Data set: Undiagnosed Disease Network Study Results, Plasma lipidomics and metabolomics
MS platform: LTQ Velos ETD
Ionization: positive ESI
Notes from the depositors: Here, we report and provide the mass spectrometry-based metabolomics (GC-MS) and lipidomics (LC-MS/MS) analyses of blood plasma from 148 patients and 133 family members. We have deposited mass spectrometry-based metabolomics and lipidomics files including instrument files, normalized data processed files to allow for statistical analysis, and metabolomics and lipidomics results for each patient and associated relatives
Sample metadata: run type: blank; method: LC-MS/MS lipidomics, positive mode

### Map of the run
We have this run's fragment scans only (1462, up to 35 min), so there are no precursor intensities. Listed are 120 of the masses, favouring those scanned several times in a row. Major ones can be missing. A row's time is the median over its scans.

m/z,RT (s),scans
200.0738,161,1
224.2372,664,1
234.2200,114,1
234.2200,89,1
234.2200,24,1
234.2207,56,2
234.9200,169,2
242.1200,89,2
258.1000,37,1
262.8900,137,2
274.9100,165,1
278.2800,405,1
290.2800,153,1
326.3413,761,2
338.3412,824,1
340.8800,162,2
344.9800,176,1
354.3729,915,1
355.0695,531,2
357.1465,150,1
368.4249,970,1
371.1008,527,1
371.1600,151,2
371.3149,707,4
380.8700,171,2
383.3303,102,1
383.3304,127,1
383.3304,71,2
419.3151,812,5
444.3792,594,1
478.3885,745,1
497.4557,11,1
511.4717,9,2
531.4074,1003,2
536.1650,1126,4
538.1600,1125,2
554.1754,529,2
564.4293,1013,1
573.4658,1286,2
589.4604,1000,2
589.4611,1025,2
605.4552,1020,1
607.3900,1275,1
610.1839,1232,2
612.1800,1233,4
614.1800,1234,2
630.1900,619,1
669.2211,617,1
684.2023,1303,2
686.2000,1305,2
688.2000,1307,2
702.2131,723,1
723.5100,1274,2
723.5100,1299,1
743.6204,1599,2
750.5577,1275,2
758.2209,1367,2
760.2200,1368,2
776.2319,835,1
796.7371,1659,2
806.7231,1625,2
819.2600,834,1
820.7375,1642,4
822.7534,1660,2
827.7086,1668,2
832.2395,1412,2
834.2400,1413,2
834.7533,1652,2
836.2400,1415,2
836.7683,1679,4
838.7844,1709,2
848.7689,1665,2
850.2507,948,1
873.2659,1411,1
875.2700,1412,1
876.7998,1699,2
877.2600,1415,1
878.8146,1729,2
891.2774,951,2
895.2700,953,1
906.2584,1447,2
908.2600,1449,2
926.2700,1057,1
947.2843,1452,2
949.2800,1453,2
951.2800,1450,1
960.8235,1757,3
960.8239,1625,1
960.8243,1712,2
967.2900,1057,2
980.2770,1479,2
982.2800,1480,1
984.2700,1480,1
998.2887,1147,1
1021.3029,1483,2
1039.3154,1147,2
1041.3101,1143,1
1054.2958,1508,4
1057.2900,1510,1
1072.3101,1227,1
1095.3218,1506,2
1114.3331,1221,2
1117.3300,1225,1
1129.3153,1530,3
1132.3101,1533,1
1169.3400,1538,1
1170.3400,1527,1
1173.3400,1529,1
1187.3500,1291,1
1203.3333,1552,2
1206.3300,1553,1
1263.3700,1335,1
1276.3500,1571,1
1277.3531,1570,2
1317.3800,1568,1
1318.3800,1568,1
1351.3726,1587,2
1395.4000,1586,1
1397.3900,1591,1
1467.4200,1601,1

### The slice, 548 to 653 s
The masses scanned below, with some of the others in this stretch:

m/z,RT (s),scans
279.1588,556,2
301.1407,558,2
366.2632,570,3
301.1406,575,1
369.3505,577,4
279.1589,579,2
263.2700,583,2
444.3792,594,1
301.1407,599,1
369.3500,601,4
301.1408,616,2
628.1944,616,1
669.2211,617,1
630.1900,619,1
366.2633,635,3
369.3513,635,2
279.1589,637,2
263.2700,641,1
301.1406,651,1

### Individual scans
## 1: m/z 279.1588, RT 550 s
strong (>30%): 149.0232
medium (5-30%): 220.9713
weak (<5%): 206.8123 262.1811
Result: C16H23O4+; most likely C16H22O4 as [M+H]+. No structure assigned. Estimated probability 0.89. Class: Benzene and substituted derivatives. A better scan would help confirm this.
Fragment ions: 149.0232 C8H5O3+
Possible structures for C16H22O4 [M+H]+ (probability): 0.24 Diisobutyl phthalate, CC(C)COC(=O)c1ccccc1C(=O)OCC(C)C; 0.06 Dibutyl phthalate, CCCCOC(=O)c1ccccc1C(=O)OCCCC; 0.05 Octyl hydrogen phthalate, CCCCCCCCOC(=O)c1ccccc1C(=O)O; 0.65 something else

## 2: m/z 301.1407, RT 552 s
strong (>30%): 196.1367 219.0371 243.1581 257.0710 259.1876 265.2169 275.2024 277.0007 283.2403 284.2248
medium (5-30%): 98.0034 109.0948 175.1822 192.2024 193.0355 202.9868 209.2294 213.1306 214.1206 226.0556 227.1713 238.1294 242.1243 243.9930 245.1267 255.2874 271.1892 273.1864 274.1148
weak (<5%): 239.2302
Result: Best ion formula, uncertain: C16H22NaO4+. A better scan would help confirm this. Some main peaks are unassigned, so the spectrum may be mixed.

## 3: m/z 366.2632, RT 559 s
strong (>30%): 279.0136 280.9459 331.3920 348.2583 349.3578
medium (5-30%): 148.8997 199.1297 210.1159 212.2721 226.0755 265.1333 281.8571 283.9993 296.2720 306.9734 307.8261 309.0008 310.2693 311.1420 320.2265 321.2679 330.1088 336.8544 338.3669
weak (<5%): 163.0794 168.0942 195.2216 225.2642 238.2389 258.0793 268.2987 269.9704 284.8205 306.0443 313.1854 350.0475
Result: Best ion formula, uncertain: C21H36NO4+. Some main peaks are unassigned, so the spectrum may be mixed.

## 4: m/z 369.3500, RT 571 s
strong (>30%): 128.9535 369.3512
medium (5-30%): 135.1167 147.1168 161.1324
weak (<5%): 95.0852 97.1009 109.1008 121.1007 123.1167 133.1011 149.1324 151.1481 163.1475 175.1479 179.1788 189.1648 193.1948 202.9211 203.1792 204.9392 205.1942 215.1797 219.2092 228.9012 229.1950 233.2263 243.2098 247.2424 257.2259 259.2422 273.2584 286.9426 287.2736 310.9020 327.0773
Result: [M+H-H2O]+ of C27H46O; best candidate, uncertain: Cholesterol, CC(C)CCCC(C)C1CCC2C3CC=C4CC(O)CCC4(C)C3CCC12C. Estimated probability 0.58.
Fragment ions: 369.3512 C27H45+ precursor; 287.2736 C21H35+ loss of C6H10; 273.2584 C20H33+ loss of C7H12; 259.2422 C19H31+; 257.2259 C19H29+; 243.2098 C18H27+; 233.2263 C17H29+; 229.1950 C17H25+; 215.1797 C16H23+; 205.1942 C15H25+; 203.1792 C15H23+; 189.1648 C14H21+; 179.1788 C13H23+; 175.1479 C13H19+; 163.1475 C12H19+; 161.1324 C12H17+; 149.1324 C11H17+; 147.1168 C11H15+; 135.1167 C10H15+; 123.1167 C9H15+; 109.1008 C8H13+; 95.0852 C7H11+
Possible structures for C27H46O [M+H-H2O]+ (probability): 0.58 Cholesterol, CC(C)CCCC(C)C1CCC2C3CC=C4CC(O)CCC4(C)C3CCC12C; 0.42 something else

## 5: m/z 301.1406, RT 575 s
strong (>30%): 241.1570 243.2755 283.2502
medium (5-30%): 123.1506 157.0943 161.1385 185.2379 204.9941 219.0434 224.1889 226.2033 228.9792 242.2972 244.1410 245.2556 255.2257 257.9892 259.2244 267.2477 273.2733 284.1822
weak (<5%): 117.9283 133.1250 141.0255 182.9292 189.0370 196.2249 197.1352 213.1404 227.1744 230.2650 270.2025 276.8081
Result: Best ion formula, uncertain: C16H22NaO4+. A better scan would help confirm this. Some main peaks are unassigned, so the spectrum may be mixed.

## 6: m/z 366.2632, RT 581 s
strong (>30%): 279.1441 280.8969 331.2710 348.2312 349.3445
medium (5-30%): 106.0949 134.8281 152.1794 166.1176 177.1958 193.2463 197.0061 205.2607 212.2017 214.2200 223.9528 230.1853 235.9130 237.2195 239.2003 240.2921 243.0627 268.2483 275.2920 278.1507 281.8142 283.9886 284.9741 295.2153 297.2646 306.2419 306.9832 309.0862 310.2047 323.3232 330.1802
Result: Best ion formula, uncertain: C21H36NO4+. Some main peaks are unassigned, so the spectrum may be mixed.

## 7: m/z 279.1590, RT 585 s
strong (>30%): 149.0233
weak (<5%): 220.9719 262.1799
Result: C16H23O4+; most likely C16H22O4 as [M+H]+. No structure assigned. Estimated probability 0.98. Class: Benzene and substituted derivatives.
Fragment ions: 149.0233 C8H5O3+

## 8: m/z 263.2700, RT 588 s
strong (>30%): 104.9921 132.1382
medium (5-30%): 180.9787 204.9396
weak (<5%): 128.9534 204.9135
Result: Best ion formula, uncertain: C14H35N2O2+. A better scan would help confirm this. Some main peaks are unassigned, so the spectrum may be mixed.

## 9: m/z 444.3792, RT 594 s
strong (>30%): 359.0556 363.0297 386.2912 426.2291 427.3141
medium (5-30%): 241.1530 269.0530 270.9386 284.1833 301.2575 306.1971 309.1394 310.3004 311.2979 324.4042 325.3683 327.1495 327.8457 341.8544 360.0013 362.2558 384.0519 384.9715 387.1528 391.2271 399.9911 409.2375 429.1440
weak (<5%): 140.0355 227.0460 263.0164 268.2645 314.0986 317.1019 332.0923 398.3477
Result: Reads as siloxane background ion. A better scan would help confirm this. Estimated probability 0.93.

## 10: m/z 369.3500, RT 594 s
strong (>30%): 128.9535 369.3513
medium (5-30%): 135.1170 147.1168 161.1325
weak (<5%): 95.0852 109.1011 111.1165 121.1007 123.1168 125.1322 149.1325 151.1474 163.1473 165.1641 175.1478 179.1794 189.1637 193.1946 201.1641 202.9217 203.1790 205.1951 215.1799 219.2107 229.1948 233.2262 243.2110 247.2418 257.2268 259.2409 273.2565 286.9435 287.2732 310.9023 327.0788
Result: [M+H-H2O]+ of C27H46O; best candidate, uncertain: Cholesterol, CC(C)CCCC(C)C1CCC2C3CC=C4CC(O)CCC4(C)C3CCC12C. Estimated probability 0.58. Class: Steroids and steroid derivatives.
Fragment ions: 369.3513 C27H45+ precursor; 287.2732 C21H35+ loss of C6H10; 273.2565 C20H33+ loss of C7H12; 259.2409 C19H31+; 257.2268 C19H29+; 247.2418 C18H31+; 243.2110 C18H27+; 233.2262 C17H29+; 229.1948 C17H25+; 219.2107 C16H27+; 215.1799 C16H23+; 205.1951 C15H25+; 203.1790 C15H23+; 193.1946 C14H25+; 189.1637 C14H21+; 179.1794 C13H23+; 175.1478 C13H19+; 163.1473 C12H19+; 161.1325 C12H17+; 149.1325 C11H17+; 147.1168 C11H15+; 135.1170 C10H15+; 123.1168 C9H15+; 111.1165 C8H15+; 109.1011 C8H13+; 95.0852 C7H11+
Possible structures for C27H46O [M+H-H2O]+ (probability): 0.58 Cholesterol, CC(C)CCCC(C)C1CCC2C3CC=C4CC(O)CCC4(C)C3CCC12C; 0.42 something else

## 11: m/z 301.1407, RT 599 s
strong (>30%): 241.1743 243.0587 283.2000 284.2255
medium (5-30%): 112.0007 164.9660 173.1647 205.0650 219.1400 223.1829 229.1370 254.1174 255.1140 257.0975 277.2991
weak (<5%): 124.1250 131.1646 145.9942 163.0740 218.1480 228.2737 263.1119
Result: The ion is C16H22NaO4+. This ion alone may not settle the call. Some main peaks are unassigned, so the spectrum may be mixed.

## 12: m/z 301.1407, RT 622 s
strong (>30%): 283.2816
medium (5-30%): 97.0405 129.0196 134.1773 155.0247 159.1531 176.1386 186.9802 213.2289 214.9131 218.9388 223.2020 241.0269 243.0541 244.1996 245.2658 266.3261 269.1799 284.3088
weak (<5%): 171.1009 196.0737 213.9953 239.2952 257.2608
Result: The ion is C16H22NaO4+. This ion alone may not settle the call. Some main peaks are unassigned, so the spectrum may be mixed.

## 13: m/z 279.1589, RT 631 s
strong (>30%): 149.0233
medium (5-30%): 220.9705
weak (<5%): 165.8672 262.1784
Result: C16H23O4+; most likely C16H22O4 as [M+H]+. No structure assigned. A better scan would help confirm this. Estimated probability 0.90.
Fragment ions: 149.0233 C8H5O3+
Possible structures for C16H22O4 [M+H]+ (probability): 0.29 Dibutyl phthalate, CCCCOC(=O)c1ccccc1C(=O)OCCCC; 0.06 Diisobutyl phthalate, CC(C)COC(=O)c1ccccc1C(=O)OCC(C)C; 0.05 Octyl hydrogen phthalate, CCCCCCCCOC(=O)c1ccccc1C(=O)O; 0.60 something else

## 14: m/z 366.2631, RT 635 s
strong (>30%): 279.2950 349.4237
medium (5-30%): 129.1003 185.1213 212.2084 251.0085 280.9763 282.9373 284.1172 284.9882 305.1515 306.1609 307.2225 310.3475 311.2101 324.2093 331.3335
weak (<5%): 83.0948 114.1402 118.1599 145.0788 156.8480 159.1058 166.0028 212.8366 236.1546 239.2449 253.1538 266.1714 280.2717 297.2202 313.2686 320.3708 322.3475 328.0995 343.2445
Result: Best ion formula, uncertain: C21H36NO4+. A better scan would help confirm this. Some main peaks are unassigned, so the spectrum may be mixed.

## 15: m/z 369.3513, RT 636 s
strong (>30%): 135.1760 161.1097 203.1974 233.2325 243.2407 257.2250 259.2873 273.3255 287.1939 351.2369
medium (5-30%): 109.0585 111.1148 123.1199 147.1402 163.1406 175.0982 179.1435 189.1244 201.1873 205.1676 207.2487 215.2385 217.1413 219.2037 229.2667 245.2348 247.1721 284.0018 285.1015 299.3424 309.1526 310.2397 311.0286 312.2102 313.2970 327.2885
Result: The ion is C27H45+. A better scan would help confirm this. Some main peaks are unassigned, so the spectrum may be mixed.

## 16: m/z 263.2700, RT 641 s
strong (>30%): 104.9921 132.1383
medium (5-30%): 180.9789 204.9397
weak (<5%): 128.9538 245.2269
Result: Best ion formula, uncertain: C14H35N2O2+. A better scan would help confirm this. Some main peaks are unassigned, so the spectrum may be mixed.

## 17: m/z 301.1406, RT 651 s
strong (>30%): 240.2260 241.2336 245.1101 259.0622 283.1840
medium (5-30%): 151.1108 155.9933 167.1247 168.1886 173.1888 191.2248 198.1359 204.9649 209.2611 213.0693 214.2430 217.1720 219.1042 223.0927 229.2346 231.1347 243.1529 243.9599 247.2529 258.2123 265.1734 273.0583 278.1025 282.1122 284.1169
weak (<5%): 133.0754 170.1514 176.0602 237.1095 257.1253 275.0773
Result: Best ion formula, uncertain: C16H22NaO4+. A better scan would help confirm this. Some main peaks are unassigned, so the spectrum may be mixed.

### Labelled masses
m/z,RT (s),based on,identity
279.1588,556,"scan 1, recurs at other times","probably C16H22O4 [M+H]+ (perhaps background, or a peak's tail)"
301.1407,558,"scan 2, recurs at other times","tentatively C16H22NaO4+ (the spectrum may be mixed) (perhaps background, or a peak's tail)"
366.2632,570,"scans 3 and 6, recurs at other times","tentatively C21H36NO4+ (the spectrum may be mixed) (perhaps background, or a peak's tail)"
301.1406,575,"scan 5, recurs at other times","tentatively C16H22NaO4+ (the spectrum may be mixed) (perhaps background, or a peak's tail)"
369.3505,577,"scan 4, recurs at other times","tentatively Cholesterol, C27H46O [M+H-H2O]+ (perhaps background, or a peak's tail)"
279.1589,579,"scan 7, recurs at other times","probably C16H22O4 [M+H]+ (perhaps background, or a peak's tail)"
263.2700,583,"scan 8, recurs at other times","tentatively C14H35N2O2+ (the spectrum may be mixed) (perhaps background, or a peak's tail)"
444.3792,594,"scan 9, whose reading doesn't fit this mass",no label
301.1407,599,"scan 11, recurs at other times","probably C16H22NaO4+ (the spectrum may be mixed) (perhaps background, or a peak's tail)"
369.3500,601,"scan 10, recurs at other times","tentatively Cholesterol, C27H46O [M+H-H2O]+ (perhaps background, or a peak's tail)"
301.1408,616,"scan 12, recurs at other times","probably C16H22NaO4+ (the spectrum may be mixed) (perhaps background, or a peak's tail)"
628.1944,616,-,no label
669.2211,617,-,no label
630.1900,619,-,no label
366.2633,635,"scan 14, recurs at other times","tentatively C21H36NO4+ (the spectrum may be mixed) (perhaps background, or a peak's tail)"
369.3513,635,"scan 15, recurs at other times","probably C27H45+ (the spectrum may be mixed) (perhaps background, or a peak's tail)"
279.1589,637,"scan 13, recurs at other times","probably C16H22O4 [M+H]+ (perhaps background, or a peak's tail)"
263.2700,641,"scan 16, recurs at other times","tentatively C14H35N2O2+ (the spectrum may be mixed) (perhaps background, or a peak's tail)"
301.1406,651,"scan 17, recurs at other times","tentatively C16H22NaO4+ (the spectrum may be mixed) (perhaps background, or a peak's tail)"